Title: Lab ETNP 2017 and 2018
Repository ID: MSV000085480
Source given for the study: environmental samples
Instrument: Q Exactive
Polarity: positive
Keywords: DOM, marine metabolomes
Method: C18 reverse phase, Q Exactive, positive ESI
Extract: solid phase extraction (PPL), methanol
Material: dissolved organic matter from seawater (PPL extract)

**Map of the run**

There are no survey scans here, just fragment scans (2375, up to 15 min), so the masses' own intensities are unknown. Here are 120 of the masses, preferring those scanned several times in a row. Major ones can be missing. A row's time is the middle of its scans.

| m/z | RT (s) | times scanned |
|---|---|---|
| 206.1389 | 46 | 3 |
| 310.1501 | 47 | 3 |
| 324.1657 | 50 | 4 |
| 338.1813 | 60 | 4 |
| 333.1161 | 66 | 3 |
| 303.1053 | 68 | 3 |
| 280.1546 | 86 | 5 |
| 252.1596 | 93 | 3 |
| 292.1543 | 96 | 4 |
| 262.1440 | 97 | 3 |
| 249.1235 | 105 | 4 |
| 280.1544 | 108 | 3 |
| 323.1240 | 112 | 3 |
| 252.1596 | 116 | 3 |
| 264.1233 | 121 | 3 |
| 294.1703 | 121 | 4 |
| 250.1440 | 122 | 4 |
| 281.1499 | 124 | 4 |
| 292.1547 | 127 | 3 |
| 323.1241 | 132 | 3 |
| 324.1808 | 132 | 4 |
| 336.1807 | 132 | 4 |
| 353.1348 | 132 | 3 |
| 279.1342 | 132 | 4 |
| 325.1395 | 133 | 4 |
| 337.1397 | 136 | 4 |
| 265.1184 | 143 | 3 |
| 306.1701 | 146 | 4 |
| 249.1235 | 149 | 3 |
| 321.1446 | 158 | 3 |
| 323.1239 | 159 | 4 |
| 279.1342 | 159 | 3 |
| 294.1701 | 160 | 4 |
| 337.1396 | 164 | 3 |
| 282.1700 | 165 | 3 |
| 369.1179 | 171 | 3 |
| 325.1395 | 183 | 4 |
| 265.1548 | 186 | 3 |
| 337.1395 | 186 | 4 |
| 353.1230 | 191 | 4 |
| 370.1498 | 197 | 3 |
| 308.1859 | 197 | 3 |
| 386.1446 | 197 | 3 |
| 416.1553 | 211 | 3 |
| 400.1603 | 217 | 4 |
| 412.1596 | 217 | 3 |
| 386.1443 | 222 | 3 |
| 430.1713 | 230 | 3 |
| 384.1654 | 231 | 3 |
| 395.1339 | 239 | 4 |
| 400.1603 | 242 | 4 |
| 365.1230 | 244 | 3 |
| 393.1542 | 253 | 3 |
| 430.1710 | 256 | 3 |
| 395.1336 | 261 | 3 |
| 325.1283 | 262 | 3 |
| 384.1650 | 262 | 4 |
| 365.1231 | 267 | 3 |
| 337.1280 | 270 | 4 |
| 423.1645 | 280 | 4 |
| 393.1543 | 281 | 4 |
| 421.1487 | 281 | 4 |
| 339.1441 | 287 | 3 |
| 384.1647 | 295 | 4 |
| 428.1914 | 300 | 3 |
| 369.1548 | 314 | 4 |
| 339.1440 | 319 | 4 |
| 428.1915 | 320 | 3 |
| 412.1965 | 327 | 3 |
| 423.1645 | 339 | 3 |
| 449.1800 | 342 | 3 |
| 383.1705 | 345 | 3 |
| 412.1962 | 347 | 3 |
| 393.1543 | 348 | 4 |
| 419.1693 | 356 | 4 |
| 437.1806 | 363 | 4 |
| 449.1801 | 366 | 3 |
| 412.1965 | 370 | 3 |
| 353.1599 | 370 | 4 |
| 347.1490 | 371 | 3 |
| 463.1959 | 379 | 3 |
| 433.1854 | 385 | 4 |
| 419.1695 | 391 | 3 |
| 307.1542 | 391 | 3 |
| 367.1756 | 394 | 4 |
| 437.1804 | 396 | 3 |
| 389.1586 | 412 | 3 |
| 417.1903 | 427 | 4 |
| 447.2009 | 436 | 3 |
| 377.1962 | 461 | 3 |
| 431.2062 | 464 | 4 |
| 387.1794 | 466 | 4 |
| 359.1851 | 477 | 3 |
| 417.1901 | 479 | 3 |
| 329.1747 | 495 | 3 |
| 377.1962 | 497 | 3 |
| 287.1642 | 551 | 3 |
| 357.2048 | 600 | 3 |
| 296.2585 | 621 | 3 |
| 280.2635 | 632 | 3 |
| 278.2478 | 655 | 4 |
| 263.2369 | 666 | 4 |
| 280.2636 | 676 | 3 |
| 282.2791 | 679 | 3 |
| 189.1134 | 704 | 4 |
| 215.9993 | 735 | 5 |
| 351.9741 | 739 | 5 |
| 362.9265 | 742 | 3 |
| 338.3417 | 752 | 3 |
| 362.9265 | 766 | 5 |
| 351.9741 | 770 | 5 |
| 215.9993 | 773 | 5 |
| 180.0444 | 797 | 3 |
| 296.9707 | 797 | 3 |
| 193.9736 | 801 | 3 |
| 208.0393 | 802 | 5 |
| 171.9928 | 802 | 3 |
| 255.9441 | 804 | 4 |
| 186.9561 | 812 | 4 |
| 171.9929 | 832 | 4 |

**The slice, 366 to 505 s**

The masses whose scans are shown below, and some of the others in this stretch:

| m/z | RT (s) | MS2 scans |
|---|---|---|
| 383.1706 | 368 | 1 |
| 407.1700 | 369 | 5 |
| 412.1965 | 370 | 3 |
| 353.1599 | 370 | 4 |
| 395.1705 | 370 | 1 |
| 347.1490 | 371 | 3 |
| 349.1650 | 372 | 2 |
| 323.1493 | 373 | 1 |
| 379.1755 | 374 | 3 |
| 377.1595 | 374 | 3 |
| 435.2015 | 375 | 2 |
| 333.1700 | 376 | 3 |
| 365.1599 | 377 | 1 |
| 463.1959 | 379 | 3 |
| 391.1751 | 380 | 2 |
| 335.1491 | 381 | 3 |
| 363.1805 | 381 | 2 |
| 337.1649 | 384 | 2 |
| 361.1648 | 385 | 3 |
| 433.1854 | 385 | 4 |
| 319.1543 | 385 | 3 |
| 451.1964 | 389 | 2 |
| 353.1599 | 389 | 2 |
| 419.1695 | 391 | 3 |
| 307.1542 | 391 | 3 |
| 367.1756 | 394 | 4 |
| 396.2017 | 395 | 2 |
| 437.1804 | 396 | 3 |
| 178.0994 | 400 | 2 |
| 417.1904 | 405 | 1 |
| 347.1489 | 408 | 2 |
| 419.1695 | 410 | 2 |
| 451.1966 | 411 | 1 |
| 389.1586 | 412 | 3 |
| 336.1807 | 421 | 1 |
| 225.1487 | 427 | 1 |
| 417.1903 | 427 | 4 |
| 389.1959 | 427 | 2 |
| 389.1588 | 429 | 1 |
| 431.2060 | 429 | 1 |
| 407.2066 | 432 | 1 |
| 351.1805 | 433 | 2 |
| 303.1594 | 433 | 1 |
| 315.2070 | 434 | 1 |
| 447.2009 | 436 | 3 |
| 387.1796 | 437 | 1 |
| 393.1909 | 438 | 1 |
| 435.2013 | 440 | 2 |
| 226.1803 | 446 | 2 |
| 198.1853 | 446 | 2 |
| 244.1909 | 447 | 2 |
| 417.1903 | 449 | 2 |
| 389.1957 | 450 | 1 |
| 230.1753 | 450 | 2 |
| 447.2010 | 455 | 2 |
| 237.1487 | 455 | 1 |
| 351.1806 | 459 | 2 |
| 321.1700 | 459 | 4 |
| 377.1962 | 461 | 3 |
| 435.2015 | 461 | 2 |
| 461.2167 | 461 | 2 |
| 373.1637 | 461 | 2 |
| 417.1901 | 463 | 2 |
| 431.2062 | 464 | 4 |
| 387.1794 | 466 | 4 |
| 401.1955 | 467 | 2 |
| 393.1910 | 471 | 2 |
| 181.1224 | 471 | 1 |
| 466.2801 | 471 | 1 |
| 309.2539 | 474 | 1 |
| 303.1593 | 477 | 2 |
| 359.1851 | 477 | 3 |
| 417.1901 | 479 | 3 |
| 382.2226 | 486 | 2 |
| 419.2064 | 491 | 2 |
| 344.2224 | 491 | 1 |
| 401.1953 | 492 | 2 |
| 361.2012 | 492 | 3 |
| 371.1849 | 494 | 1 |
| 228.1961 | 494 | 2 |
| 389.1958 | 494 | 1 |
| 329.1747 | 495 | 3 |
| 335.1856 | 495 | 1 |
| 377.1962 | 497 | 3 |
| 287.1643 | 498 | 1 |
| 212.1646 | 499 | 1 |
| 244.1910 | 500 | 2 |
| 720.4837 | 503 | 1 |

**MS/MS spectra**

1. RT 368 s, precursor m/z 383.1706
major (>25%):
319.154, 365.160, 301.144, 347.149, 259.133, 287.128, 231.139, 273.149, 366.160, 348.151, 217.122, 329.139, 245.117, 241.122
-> Likely formula C19H26O8 ([M+H]+, ion C19H27O8+). (p = 0.97).
Peaks: 217.122 C14H17O2+ | 231.139 C15H19O2+ | 241.122 C16H17O2+ | 245.117 C15H17O3+ | 259.133 C16H19O3+ | 273.149 C17H21O3+ | 287.128 C17H19O4+ | 301.144 C18H21O4+ | 319.154 C18H23O5+ (CH2O2 + H2O lost) | 329.139 C19H21O5+ (3 H2O lost) | 347.149 C19H23O6+ (2 H2O lost) | 365.160 C19H25O7+ (H2O lost)

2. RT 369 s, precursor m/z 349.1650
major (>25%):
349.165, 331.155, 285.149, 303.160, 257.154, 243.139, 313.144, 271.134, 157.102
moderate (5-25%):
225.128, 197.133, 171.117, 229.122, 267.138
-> The ion is C19H25O6+. (p = 1.00).
Peaks: 157.102 C12H13+ | 171.117 C13H15+ | 197.133 C15H17+ | 225.128 C16H17O+ | 229.122 C15H17O2+ | 243.139 C16H19O2+ | 257.154 C17H21O2+ (C2H4O4 lost) | 267.138 C18H19O2+ | 271.134 C17H19O3+ (C2H6O3 lost) | 285.149 C18H21O3+ (CH2O2 + H2O lost) | 303.160 C18H23O4+ (CH2O2 lost) | 313.144 C19H21O4+ (2 H2O lost) | 331.155 C19H23O5+ (H2O lost) | 349.165 precursor

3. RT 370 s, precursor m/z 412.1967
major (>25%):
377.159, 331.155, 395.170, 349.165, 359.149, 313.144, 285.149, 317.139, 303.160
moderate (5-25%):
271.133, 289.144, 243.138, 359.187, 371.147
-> Likely formula C20H26O8 ([M+NH4]+, ion C20H30NO8+). (p = 0.97).
Peaks: 243.138 C16H19O2+ | 271.133 C17H19O3+ | 285.149 C18H21O3+ | 289.144 C17H21O4+ | 303.160 C18H23O4+ | 313.144 C19H21O4+ | 317.139 C18H21O5+ | 331.155 C19H23O5+ | 349.165 C19H25O6+ (CH5NO2 lost) | 359.149 C20H23O6+ (2 H2O + NH3 lost) | 377.159 C20H25O7+ (H2O + NH3 lost) | 395.170 C20H27O8+ (NH3 lost)

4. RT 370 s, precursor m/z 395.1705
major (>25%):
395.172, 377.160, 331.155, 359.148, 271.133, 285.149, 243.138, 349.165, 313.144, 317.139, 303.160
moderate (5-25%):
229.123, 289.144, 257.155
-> The ion is C20H27O8+. (p = 1.00).
Peaks: 229.123 C15H17O2+ | 243.138 C16H19O2+ | 271.133 C17H19O3+ | 285.149 C18H21O3+ | 289.144 C17H21O4+ | 303.160 C18H23O4+ (C2H4O4 lost) | 313.144 C19H21O4+ | 317.139 C18H21O5+ (C2H6O3 lost) | 331.155 C19H23O5+ (CH2O2 + H2O lost) | 349.165 C19H25O6+ (CH2O2 lost) | 359.148 C20H23O6+ (2 H2O lost) | 377.160 C20H25O7+ (H2O lost) | 395.172 precursor

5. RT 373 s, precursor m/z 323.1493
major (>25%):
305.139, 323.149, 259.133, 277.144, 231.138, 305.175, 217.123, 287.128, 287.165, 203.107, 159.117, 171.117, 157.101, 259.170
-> The ion is C17H23O6+. (p = 1.00).
Peaks: 157.101 C12H13+ | 159.117 C12H15+ | 171.117 C13H15+ | 203.107 C13H15O2+ | 217.123 C14H17O2+ | 231.138 C15H19O2+ (C2H4O4 lost) | 259.133 C16H19O3+ (CH2O2 + H2O lost) | 277.144 C16H21O4+ (CH2O2 lost) | 287.128 C17H19O4+ (2 H2O lost) | 305.139 C17H21O5+ (H2O lost) | 323.149 precursor

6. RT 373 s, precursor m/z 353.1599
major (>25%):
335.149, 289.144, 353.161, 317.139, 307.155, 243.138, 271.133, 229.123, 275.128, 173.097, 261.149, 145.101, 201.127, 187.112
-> Likely formula C18H24O7 ([M+H]+, ion C18H25O7+). (p = 0.90).
Peaks: 145.101 C11H13+ | 173.097 C12H13O+ | 187.112 C13H15O+ | 201.127 C14H17O+ | 229.123 C15H17O2+ | 243.138 C16H19O2+ | 261.149 C16H21O3+ (C2H4O4 lost) | 271.133 C17H19O3+ | 275.128 C16H19O4+ (C2H6O3 lost) | 289.144 C17H21O4+ (CH2O2 + H2O lost) | 307.155 C17H23O5+ (CH2O2 lost) | 317.139 C18H21O5+ (2 H2O lost) | 335.149 C18H23O6+ (H2O lost) | 353.161 precursor

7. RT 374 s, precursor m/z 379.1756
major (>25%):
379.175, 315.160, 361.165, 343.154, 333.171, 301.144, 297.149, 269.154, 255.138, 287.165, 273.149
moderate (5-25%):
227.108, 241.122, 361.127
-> Likely formula C20H26O7 ([M+H]+, ion C20H27O7+). (p = 0.93).
Peaks: 227.108 C15H15O2+ | 241.122 C16H17O2+ | 255.138 C17H19O2+ | 269.154 C18H21O2+ | 273.149 C17H21O3+ | 287.165 C18H23O3+ (C2H4O4 lost) | 297.149 C19H21O3+ | 301.144 C18H21O4+ (C2H6O3 lost) | 315.160 C19H23O4+ (CH2O2 + H2O lost) | 333.171 C19H25O5+ (CH2O2 lost) | 343.154 C20H23O5+ (2 H2O lost) | 361.165 C20H25O6+ (H2O lost) | 379.175 precursor

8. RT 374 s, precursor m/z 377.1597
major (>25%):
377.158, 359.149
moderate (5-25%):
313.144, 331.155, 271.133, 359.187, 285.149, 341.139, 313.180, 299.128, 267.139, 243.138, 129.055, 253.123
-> The ion is C20H25O7+. (p = 1.00).
Peaks: 129.055 C6H9O3+ | 243.138 C16H19O2+ | 253.123 C17H17O2+ | 267.139 C18H19O2+ | 271.133 C17H19O3+ | 285.149 C18H21O3+ (C2H4O4 lost) | 299.128 C18H19O4+ (C2H6O3 lost) | 313.144 C19H21O4+ (CH2O2 + H2O lost) | 331.155 C19H23O5+ (CH2O2 lost) | 341.139 C20H21O5+ (2 H2O lost) | 359.149 C20H23O6+ (H2O lost) | 377.158 precursor

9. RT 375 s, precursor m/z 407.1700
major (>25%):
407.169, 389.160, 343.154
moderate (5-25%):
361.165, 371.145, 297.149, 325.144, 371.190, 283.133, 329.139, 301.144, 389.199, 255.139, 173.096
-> Likely formula C21H26O8 ([M+H]+, ion C21H27O8+). (p = 0.85).
Peaks: 173.096 C12H13O+ | 255.139 C17H19O2+ | 283.133 C18H19O3+ | 297.149 C19H21O3+ | 301.144 C18H21O4+ | 325.144 C20H21O4+ | 329.139 C19H21O5+ (C2H6O3 lost) | 343.154 C20H23O5+ (CH2O2 + H2O lost) | 361.165 C20H25O6+ (CH2O2 lost) | 389.160 C21H25O7+ (H2O lost) | 407.169 precursor

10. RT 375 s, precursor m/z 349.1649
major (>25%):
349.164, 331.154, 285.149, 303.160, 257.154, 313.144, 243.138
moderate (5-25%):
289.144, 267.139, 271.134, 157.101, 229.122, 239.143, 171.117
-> The ion is C19H25O6+. (p = 1.00).
Peaks: 157.101 C12H13+ | 171.117 C13H15+ | 229.122 C15H17O2+ | 239.143 C17H19O+ | 243.138 C16H19O2+ | 257.154 C17H21O2+ (C2H4O4 lost) | 267.139 C18H19O2+ | 271.134 C17H19O3+ (C2H6O3 lost) | 285.149 C18H21O3+ (CH2O2 + H2O lost) | 289.144 C17H21O4+ (C2H4O2 lost) | 303.160 C18H23O4+ (CH2O2 lost) | 313.144 C19H21O4+ (2 H2O lost) | 331.154 C19H23O5+ (H2O lost) | 349.164 precursor

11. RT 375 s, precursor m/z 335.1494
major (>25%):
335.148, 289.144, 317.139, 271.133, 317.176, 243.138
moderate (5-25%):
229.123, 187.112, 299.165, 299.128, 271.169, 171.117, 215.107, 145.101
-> The ion is C18H23O6+. (p = 1.00).
Peaks: 145.101 C11H13+ | 171.117 C13H15+ | 187.112 C13H15O+ | 215.107 C14H15O2+ | 229.123 C15H17O2+ | 243.138 C16H19O2+ (C2H4O4 lost) | 271.133 C17H19O3+ (CH2O2 + H2O lost) | 289.144 C17H21O4+ (CH2O2 lost) | 299.128 C18H19O4+ (2 H2O lost) | 317.139 C18H21O5+ (H2O lost) | 335.148 precursor

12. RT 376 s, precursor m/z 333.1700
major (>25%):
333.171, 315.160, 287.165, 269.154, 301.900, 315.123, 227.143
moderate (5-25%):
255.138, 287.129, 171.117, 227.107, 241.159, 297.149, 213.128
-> The ion is C19H25O5+. (p = 1.00).
Peaks: 171.117 C13H15+ | 213.128 C15H17O+ | 227.107 C15H15O2+ | 227.143 C16H19O+ | 241.159 C17H21O+ (C2H4O4 lost) | 255.138 C17H19O2+ (C2H6O3 lost) | 269.154 C18H21O2+ (CH2O2 + H2O lost) | 287.129 C17H19O4+ (C2H6O lost) | 287.165 C18H23O3+ (CH2O2 lost) | 297.149 C19H21O3+ (2 H2O lost) | 315.160 C19H23O4+ (H2O lost) | 333.171 precursor

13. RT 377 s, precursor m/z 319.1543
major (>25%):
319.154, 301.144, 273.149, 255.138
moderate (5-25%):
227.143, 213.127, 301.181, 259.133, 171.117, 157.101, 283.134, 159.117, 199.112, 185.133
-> The ion is C18H23O5+. (p = 1.00).
Peaks: 157.101 C12H13+ | 159.117 C12H15+ | 171.117 C13H15+ | 185.133 C14H17+ | 199.112 C14H15O+ | 213.127 C15H17O+ | 227.143 C16H19O+ (C2H4O4 lost) | 255.138 C17H19O2+ (CH2O2 + H2O lost) | 259.133 C16H19O3+ (C2H4O2 lost) | 273.149 C17H21O3+ (CH2O2 lost) | 283.134 C18H19O3+ (2 H2O lost) | 301.144 C18H21O4+ (H2O lost) | 319.154 precursor

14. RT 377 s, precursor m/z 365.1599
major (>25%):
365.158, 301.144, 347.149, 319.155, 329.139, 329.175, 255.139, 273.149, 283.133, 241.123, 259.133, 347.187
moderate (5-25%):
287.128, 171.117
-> The ion is C19H25O7+. (p = 1.00).
Peaks: 171.117 C13H15+ | 241.123 C16H17O2+ | 255.139 C17H19O2+ | 259.133 C16H19O3+ | 273.149 C17H21O3+ (C2H4O4 lost) | 283.133 C18H19O3+ | 287.128 C17H19O4+ (C2H6O3 lost) | 301.144 C18H21O4+ (CH2O2 + H2O lost) | 319.155 C18H23O5+ (CH2O2 lost) | 329.139 C19H21O5+ (2 H2O lost) | 347.149 C19H23O6+ (H2O lost) | 365.158 precursor

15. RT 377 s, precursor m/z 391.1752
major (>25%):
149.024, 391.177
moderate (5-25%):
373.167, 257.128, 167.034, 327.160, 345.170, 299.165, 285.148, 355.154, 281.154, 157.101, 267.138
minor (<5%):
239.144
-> The ion is C21H27O7+. (p = 1.00).
Peaks: 149.024 C8H5O3+ | 157.101 C12H13+ | 167.034 C8H7O4+ | 239.144 C17H19O+ | 267.138 C18H19O2+ | 281.154 C19H21O2+ | 285.148 C18H21O3+ | 299.165 C19H23O3+ (C2H4O4 lost) | 327.160 C20H23O4+ (CH2O2 + H2O lost) | 345.170 C20H25O5+ (CH2O2 lost) | 355.154 C21H23O5+ (2 H2O lost) | 391.177 precursor

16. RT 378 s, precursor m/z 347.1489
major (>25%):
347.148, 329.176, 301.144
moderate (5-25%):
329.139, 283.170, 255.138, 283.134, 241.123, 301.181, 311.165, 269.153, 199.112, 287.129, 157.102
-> Elutes with scan 1, and together they fit one molecule, C19H26O8, as [M+H]+ there and [M+H-2H2O]+ here. So this ion is probably C19H23O6+.
Chance of each structure for C19H22O6 [M+H]+: Gibberellic acid, C=C1CC23CC1(O)CCC2C12C=CC(O)C(C)(C(=O)O1)C2C3C(=O)O, p=0.17 | Ponalactone A, CC(C)C1OC(=O)C=C2C1=CC1OC(=O)C3(C)C(O)C4OC4C2(C)C13, p=0.06 | other, p=0.77
Peaks: 157.102 C12H13+ | 199.112 C14H15O+ | 241.123 C16H17O2+ | 255.138 C17H19O2+ (C2H4O4 lost) | 269.153 C18H21O2+ (CH2O4 lost) | 283.134 C18H19O3+ (CH2O2 + H2O lost) | 287.129 C17H19O4+ (C2H4O2 lost) | 301.144 C18H21O4+ (CH2O2 lost) | 329.139 C19H21O5+ (H2O lost) | 347.148 precursor

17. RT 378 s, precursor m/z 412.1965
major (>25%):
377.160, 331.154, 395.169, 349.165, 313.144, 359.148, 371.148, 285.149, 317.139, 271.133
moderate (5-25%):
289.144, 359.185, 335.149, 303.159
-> Likely formula C20H26O8 ([M+NH4]+, ion C20H30NO8+). (p = 0.96).
Peaks: 271.133 C17H19O3+ | 285.149 C18H21O3+ | 289.144 C17H21O4+ | 303.159 C18H23O4+ | 313.144 C19H21O4+ | 317.139 C18H21O5+ | 331.154 C19H23O5+ | 335.149 C18H23O6+ (C2H7NO2 lost) | 349.165 C19H25O6+ (CH5NO2 lost) | 359.148 C20H23O6+ (2 H2O + NH3 lost) | 377.160 C20H25O7+ (H2O + NH3 lost) | 395.169 C20H27O8+ (NH3 lost)

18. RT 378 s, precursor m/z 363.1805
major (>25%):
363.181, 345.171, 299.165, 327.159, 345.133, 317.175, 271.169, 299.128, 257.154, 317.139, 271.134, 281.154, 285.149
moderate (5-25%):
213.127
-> The ion is C20H27O6+. (p = 1.00).
Peaks: 213.127 C15H17O+ | 257.154 C17H21O2+ | 271.134 C17H19O3+ (C3H8O3 lost) | 271.169 C18H23O2+ (C2H4O4 lost) | 281.154 C19H21O2+ | 285.149 C18H21O3+ (C2H6O3 lost) | 299.128 C18H19O4+ | 299.165 C19H23O3+ (CH2O2 + H2O lost) | 317.139 C18H21O5+ (C2H6O lost) | 317.175 C19H25O4+ (CH2O2 lost) | 327.159 C20H23O4+ (2 H2O lost) | 345.171 C20H25O5+ (H2O lost) | 363.181 precursor

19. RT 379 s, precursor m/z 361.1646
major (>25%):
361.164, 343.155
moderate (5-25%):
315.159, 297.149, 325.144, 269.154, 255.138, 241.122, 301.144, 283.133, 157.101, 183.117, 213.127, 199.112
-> The ion is C20H25O6+. (p = 1.00).
Peaks: 157.101 C12H13+ | 183.117 C14H15+ | 199.112 C14H15O+ | 213.127 C15H17O+ | 241.122 C16H17O2+ | 255.138 C17H19O2+ | 269.154 C18H21O2+ (C2H4O4 lost) | 283.133 C18H19O3+ (C2H6O3 lost) | 297.149 C19H21O3+ (CH2O2 + H2O lost) | 301.144 C18H21O4+ (C2H4O2 lost) | 315.159 C19H23O4+ (CH2O2 lost) | 325.144 C20H21O4+ (2 H2O lost) | 343.155 C20H23O5+ (H2O lost) | 361.164 precursor

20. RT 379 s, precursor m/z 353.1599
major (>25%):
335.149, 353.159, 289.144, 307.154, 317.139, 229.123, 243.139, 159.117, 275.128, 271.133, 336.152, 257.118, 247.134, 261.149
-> Likely formula C18H24O7 ([M+H]+, ion C18H25O7+). (p = 0.88).
Peaks: 159.117 C12H15+ | 229.123 C15H17O2+ | 243.139 C16H19O2+ | 247.134 C15H19O3+ | 257.118 C16H17O3+ | 261.149 C16H21O3+ (C2H4O4 lost) | 271.133 C17H19O3+ | 275.128 C16H19O4+ (C2H6O3 lost) | 289.144 C17H21O4+ (CH2O2 + H2O lost) | 307.154 C17H23O5+ (CH2O2 lost) | 317.139 C18H21O5+ (2 H2O lost) | 335.149 C18H23O6+ (H2O lost) | 353.159 precursor

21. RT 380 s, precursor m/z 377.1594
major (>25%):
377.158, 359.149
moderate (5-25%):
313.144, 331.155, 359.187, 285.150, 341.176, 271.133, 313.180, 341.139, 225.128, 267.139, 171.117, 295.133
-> The ion is C20H25O7+. (p = 1.00).
Peaks: 171.117 C13H15+ | 225.128 C16H17O+ | 267.139 C18H19O2+ | 271.133 C17H19O3+ | 285.150 C18H21O3+ (C2H4O4 lost) | 295.133 C19H19O3+ | 313.144 C19H21O4+ (CH2O2 + H2O lost) | 331.155 C19H23O5+ (CH2O2 lost) | 341.139 C20H21O5+ (2 H2O lost) | 359.149 C20H23O6+ (H2O lost) | 377.158 precursor

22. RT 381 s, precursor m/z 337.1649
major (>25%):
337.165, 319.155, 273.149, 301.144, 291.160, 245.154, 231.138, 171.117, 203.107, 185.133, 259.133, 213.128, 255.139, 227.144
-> Likely formula C18H24O6 ([M+H]+, ion C18H25O6+). (p = 0.97).
Peaks: 171.117 C13H15+ | 185.133 C14H17+ | 203.107 C13H15O2+ | 213.128 C15H17O+ | 227.144 C16H19O+ | 231.138 C15H19O2+ | 245.154 C16H21O2+ (C2H4O4 lost) | 255.139 C17H19O2+ | 259.133 C16H19O3+ (C2H6O3 lost) | 273.149 C17H21O3+ (CH2O2 + H2O lost) | 291.160 C17H23O4+ (CH2O2 lost) | 301.144 C18H21O4+ (2 H2O lost) | 319.155 C18H23O5+ (H2O lost) | 337.165 precursor

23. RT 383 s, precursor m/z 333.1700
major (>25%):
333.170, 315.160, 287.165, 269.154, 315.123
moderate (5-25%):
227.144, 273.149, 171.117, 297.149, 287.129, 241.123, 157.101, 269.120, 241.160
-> The ion is C19H25O5+. (p = 1.00).
Peaks: 157.101 C12H13+ | 171.117 C13H15+ | 227.144 C16H19O+ | 241.123 C16H17O2+ (C3H8O3 lost) | 241.160 C17H21O+ (C2H4O4 lost) | 269.154 C18H21O2+ (CH2O2 + H2O lost) | 273.149 C17H21O3+ (C2H4O2 lost) | 287.129 C17H19O4+ (C2H6O lost) | 287.165 C18H23O3+ (CH2O2 lost) | 297.149 C19H21O3+ (2 H2O lost) | 315.160 C19H23O4+ (H2O lost) | 333.170 precursor

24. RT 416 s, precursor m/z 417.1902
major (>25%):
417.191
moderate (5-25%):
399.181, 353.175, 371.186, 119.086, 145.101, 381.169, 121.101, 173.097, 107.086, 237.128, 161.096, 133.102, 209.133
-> Likely formula C23H28O7 ([M+H]+, ion C23H29O7+). (p = 0.71).
Peaks: 107.086 C8H11+ | 119.086 C9H11+ | 121.101 C9H13+ | 133.102 C10H13+ | 145.101 C11H13+ | 161.096 C11H13O+ | 173.097 C12H13O+ | 209.133 C16H17+ | 237.128 C17H17O+ | 353.175 C22H25O4+ (CH2O2 + H2O lost) | 371.186 C22H27O5+ (CH2O2 lost) | 381.169 C23H25O5+ (2 H2O lost) | 399.181 C23H27O6+ (H2O lost) | 417.191 precursor

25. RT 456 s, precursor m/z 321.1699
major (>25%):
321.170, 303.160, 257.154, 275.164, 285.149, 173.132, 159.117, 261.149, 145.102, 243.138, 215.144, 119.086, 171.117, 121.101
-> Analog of Burrodin (C=C1C(=O)OC2CC(C)C3C(O)CC(=O)C3(C)CC12); mass difference +56.0262, +C3H4O. (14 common, 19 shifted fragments) Ion C18H25O5+, neutral C18H24O5. The scaffold is a hypothesis.
Peaks: 119.086 C9H11+ | 121.101 C9H13+ | 145.102 C11H13+ | 159.117 C12H15+ | 173.132 C13H17+ | 215.144 C15H19O+ | 243.138 C16H19O2+ (C2H6O3 lost) | 257.154 C17H21O2+ (CH2O2 + H2O lost) | 261.149 C16H21O3+ (C2H4O2 lost) | 275.164 C17H23O3+ (CH2O2 lost) | 285.149 C18H21O3+ (2 H2O lost) | 303.160 C18H23O4+ (H2O lost) | 321.170 precursor

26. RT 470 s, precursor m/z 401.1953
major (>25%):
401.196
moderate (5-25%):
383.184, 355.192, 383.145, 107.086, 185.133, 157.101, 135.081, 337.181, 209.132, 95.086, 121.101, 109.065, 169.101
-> The ion is C23H29O6+. (p = 0.95).
Chance of each structure for C23H28O6 [M+H]+: CC12CCC(=O)C=C1CC(C(=O)O)C1C3CCC4(CCC(=O)O4)C3(C)CC3OC312, p=0.40 | CC12CC3OC34C(C3CC5(CC(=O)CCC54C)OC3=O)C1CCC21CCC(=O)O1, p=0.10 | other, p=0.50
Peaks: 95.086 C7H11+ | 107.086 C8H11+ | 109.065 C7H9O+ | 121.101 C9H13+ | 135.081 C9H11O+ | 157.101 C12H13+ | 169.101 C13H13+ | 185.133 C14H17+ | 209.132 C16H17+ | 337.181 C22H25O3+ (CH2O2 + H2O lost) | 355.192 C22H27O4+ (CH2O2 lost) | 383.184 C23H27O5+ (H2O lost) | 401.196 precursor

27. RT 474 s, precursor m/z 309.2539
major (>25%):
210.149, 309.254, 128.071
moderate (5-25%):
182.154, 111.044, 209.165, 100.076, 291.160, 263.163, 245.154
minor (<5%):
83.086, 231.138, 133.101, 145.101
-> Likely formula C18H32N2O2 ([M+H]+, ion C18H33N2O2+). (p = 0.95).
Chance of each structure for C18H32N2O2 [M+H]+: N,N'-dicyclohexylhexanediamide, O=C(CCCCC(=O)NC1CCCCC1)NC1CCCCC1, p=0.48 | N,N'-bis[(E)-hex-1-enyl]hexanediamide, CCCCC=CNC(=O)CCCCC(=O)NC=CCCCC, p=0.03 | other, p=0.49
Peaks: 83.086 C6H11+ | 100.076 C5H10NO+ | 111.044 C6H7O2+ | 128.071 C6H10NO2+ | 133.101 C10H13+ | 145.101 C11H13+ | 182.154 C11H20NO+ | 209.165 C12H21N2O+ | 210.149 C12H20NO2+ (C6H13N lost) | 309.254 precursor

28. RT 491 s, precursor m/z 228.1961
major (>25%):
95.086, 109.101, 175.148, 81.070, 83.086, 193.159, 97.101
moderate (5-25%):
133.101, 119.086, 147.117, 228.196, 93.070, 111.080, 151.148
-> The ion is C13H26NO2+. (p = 1.00). Class: Fatty Acyls.
Peaks: 81.070 C6H9+ | 83.086 C6H11+ | 93.070 C7H9+ | 95.086 C7H11+ | 97.101 C7H13+ | 109.101 C8H13+ | 111.080 C7H11O+ | 119.086 C9H11+ | 133.101 C10H13+ | 147.117 C11H15+ | 151.148 C11H19+ (C2H7NO2 lost) | 175.148 C13H19+ (2 H2O + NH3 lost) | 193.159 C13H21O+ (H2O + NH3 lost) | 228.196 precursor

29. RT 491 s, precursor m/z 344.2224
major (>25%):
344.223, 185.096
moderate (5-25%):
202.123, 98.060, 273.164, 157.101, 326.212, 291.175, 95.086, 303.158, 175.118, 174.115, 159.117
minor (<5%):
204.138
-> The ion is C21H30NO3+. (p = 1.00).
Peaks: 95.086 C7H11+ | 98.060 C5H8NO+ | 157.101 C12H13+ | 159.117 C12H15+ | 185.096 C13H13O+ | 202.123 C13H16NO+ | 204.138 C13H18NO+ | 273.164 C21H21+ | 291.175 C21H23O+ (2 H2O + NH3 lost) | 326.212 C21H28NO2+ (H2O lost) | 344.223 precursor

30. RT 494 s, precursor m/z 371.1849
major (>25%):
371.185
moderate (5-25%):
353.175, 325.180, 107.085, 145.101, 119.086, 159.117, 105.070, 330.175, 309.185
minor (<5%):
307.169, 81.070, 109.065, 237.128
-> The ion is C22H27O5+. (p = 0.93).
Peaks: 81.070 C6H9+ | 105.070 C8H9+ | 107.085 C8H11+ | 109.065 C7H9O+ | 119.086 C9H11+ | 145.101 C11H13+ | 159.117 C12H15+ | 237.128 C17H17O+ | 307.169 C21H23O2+ (CH2O2 + H2O lost) | 309.185 C21H25O2+ (CH2O3 lost) | 325.180 C21H25O3+ (CH2O2 lost) | 353.175 C22H25O4+ (H2O lost) | 371.185 precursor

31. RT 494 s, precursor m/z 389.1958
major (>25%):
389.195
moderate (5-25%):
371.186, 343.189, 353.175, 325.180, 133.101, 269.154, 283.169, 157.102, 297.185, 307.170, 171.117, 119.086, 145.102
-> The ion is C22H29O6+. (p = 0.99).
Peaks: 119.086 C9H11+ | 133.101 C10H13+ | 145.102 C11H13+ | 157.102 C12H13+ | 171.117 C13H15+ | 269.154 C18H21O2+ | 283.169 C19H23O2+ | 297.185 C20H25O2+ (C2H4O4 lost) | 307.170 C21H23O2+ | 325.180 C21H25O3+ (CH2O2 + H2O lost) | 343.189 C21H27O4+ (CH2O2 lost) | 353.175 C22H25O4+ (2 H2O lost) | 371.186 C22H27O5+ (H2O lost) | 389.195 precursor

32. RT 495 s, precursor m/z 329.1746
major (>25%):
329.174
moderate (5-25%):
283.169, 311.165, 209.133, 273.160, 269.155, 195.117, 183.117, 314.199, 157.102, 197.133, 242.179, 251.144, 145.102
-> The ion is C20H25O4+. (p = 0.99).
Peaks: 145.102 C11H13+ | 157.102 C12H13+ | 183.117 C14H15+ | 195.117 C15H15+ | 197.133 C15H17+ | 209.133 C16H17+ | 251.144 C18H19O+ (C2H6O3 lost) | 283.169 C19H23O2+ (CH2O2 lost) | 311.165 C20H23O3+ (H2O lost) | 329.174 precursor

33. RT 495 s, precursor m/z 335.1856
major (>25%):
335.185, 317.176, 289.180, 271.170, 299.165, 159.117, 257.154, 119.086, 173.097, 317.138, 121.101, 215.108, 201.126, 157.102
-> The ion is C19H27O5+. (p = 1.00).
Peaks: 119.086 C9H11+ | 121.101 C9H13+ | 157.102 C12H13+ | 159.117 C12H15+ | 173.097 C12H13O+ | 257.154 C17H21O2+ (C2H6O3 lost) | 271.170 C18H23O2+ (CH2O2 + H2O lost) | 289.180 C18H25O3+ (CH2O2 lost) | 299.165 C19H23O3+ (2 H2O lost) | 317.176 C19H25O4+ (H2O lost) | 335.185 precursor

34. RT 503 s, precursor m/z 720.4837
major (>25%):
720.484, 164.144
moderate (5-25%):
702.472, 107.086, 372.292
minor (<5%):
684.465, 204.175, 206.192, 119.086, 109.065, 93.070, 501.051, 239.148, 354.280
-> Likely formula C44H65NO7 ([M+H]+, ion C44H66NO7+). (p = 0.96). Class: Azepines.
Chance of each structure for C44H65NO7 [M+H]+: C=C1CCCC2=NCC(C)C(C)CC23CCC(C2(C)C=C(C)C(=O)O2)=C(C)C3C=C(C)C(O)CC2OC3(CCC4(OC(CCC4(C)O)C1)O3)CC2C, p=0.48 | other, p=0.52
Peaks: 93.070 C7H9+ | 107.086 C8H11+ | 109.065 C7H9O+ | 119.086 C9H11+ | 164.144 C11H18N+ | 204.175 C14H22N+ | 239.148 C10H23O6+ | 354.280 C24H36NO+ | 684.465 C44H62NO5+ (2 H2O lost) | 702.472 C44H64NO6+ (H2O lost) | 720.484 precursor

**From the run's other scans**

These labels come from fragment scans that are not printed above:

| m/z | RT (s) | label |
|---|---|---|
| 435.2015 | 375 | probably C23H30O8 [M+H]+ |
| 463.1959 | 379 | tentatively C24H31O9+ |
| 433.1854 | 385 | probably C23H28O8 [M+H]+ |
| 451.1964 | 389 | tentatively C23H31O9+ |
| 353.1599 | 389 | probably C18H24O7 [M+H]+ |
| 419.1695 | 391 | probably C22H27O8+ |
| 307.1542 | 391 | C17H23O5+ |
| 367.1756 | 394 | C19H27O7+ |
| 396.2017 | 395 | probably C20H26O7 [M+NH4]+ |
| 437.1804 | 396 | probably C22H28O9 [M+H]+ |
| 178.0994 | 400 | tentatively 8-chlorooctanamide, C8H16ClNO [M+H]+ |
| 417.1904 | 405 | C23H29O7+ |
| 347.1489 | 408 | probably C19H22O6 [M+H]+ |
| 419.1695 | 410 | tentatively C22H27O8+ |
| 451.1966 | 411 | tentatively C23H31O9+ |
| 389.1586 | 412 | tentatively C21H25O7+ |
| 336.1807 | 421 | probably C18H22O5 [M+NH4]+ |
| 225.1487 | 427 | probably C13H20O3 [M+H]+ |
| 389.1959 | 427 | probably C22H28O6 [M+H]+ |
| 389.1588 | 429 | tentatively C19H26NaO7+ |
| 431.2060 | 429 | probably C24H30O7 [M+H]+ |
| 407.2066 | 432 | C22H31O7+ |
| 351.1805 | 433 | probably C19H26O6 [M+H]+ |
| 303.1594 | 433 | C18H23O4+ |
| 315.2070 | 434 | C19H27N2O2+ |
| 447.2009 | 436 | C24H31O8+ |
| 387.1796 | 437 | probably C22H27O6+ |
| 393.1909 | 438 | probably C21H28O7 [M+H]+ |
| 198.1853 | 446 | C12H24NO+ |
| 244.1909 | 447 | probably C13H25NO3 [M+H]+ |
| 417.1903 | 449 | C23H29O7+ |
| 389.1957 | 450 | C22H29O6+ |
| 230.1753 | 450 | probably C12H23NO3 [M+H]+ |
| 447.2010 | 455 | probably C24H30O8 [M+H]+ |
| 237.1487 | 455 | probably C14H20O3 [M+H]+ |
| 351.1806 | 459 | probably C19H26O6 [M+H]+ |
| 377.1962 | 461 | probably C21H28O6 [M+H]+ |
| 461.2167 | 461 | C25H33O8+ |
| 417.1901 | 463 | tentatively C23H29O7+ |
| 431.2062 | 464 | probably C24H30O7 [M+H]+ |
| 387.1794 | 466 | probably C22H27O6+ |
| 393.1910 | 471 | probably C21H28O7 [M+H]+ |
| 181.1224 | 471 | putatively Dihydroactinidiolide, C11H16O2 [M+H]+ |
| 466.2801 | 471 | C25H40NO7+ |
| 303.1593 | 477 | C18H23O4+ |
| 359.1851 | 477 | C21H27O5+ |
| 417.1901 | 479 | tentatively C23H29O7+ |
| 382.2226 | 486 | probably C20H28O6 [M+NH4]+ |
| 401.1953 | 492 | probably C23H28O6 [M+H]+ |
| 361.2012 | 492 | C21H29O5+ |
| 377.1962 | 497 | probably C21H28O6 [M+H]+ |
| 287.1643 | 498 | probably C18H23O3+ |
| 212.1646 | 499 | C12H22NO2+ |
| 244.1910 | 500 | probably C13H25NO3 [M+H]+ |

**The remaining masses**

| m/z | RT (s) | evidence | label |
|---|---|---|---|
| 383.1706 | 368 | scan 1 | probably C19H26O8 [M+H]+ |
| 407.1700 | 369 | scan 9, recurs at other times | probably C21H26O8 [M+H]+ (perhaps background, or a peak's tail) |
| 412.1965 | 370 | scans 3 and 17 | probably C20H26O8 [M+NH4]+ |
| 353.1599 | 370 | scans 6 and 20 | probably C18H24O7 [M+H]+ |
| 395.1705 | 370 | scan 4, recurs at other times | C20H27O8+ (perhaps background, or a peak's tail) |
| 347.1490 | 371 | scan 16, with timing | probably [M+H-2H2O]+ of the molecule that gives 383.1706 (C19H26O8) |
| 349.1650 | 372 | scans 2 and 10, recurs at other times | C19H25O6+ (perhaps background, or a peak's tail) |
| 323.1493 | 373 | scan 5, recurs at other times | C17H23O6+ (perhaps background, or a peak's tail) |
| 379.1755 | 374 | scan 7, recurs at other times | probably C20H26O7 [M+H]+ (perhaps background, or a peak's tail) |
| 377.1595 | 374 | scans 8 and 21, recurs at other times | C20H25O7+ (perhaps background, or a peak's tail) |
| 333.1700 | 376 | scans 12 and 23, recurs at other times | C19H25O5+ (perhaps background, or a peak's tail) |
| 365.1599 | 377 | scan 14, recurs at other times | C19H25O7+ (perhaps background, or a peak's tail) |
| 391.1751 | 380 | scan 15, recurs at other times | C21H27O7+ (perhaps background, or a peak's tail) |
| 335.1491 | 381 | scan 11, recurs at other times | C18H23O6+ (perhaps background, or a peak's tail) |
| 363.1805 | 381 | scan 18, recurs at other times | C20H27O6+ (perhaps background, or a peak's tail) |
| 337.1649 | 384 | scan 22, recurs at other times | probably C18H24O6 [M+H]+ (perhaps background, or a peak's tail) |
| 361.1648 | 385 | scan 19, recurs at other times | C20H25O6+ (perhaps background, or a peak's tail) |
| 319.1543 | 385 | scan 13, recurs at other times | C18H23O5+ (perhaps background, or a peak's tail) |
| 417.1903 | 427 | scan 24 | probably C23H28O7 [M+H]+ |
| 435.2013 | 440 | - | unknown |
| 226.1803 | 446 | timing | probably [M+H-H2O]+ of the molecule that gives 244.1909 (C13H25NO3) |
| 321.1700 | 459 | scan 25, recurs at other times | C18H25O5+ (perhaps background, or a peak's tail) |
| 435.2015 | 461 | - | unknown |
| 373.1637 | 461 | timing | probably [M+Na]+ of the molecule that gives 351.1806 (C19H26O6) |
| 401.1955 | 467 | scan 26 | C23H29O6+ |
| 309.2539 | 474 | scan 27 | probably C18H32N2O2 [M+H]+ |
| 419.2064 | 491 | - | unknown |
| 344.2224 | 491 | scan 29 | C21H30NO3+ |
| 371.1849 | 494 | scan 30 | C22H27O5+ |
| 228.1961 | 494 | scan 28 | C13H26NO2+ |
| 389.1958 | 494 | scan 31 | C22H29O6+ |
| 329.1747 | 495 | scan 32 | C20H25O4+ |
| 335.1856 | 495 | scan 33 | C19H27O5+ |
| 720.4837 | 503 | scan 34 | probably C44H65NO7 [M+H]+ |

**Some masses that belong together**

- At 368 s, 2 masses probably come from one molecule, C19H26O8: 383.1706 [M+H]+ and 347.1490 [M+H-2H2O]+.
- At 447 s, 2 masses probably come from one molecule, C13H25NO3: 244.1909 [M+H]+ and 226.1803 [M+H-H2O]+.
- At 459 s, 2 masses probably come from one molecule, C19H26O6: 351.1806 [M+H]+ and 373.1637 [M+Na]+.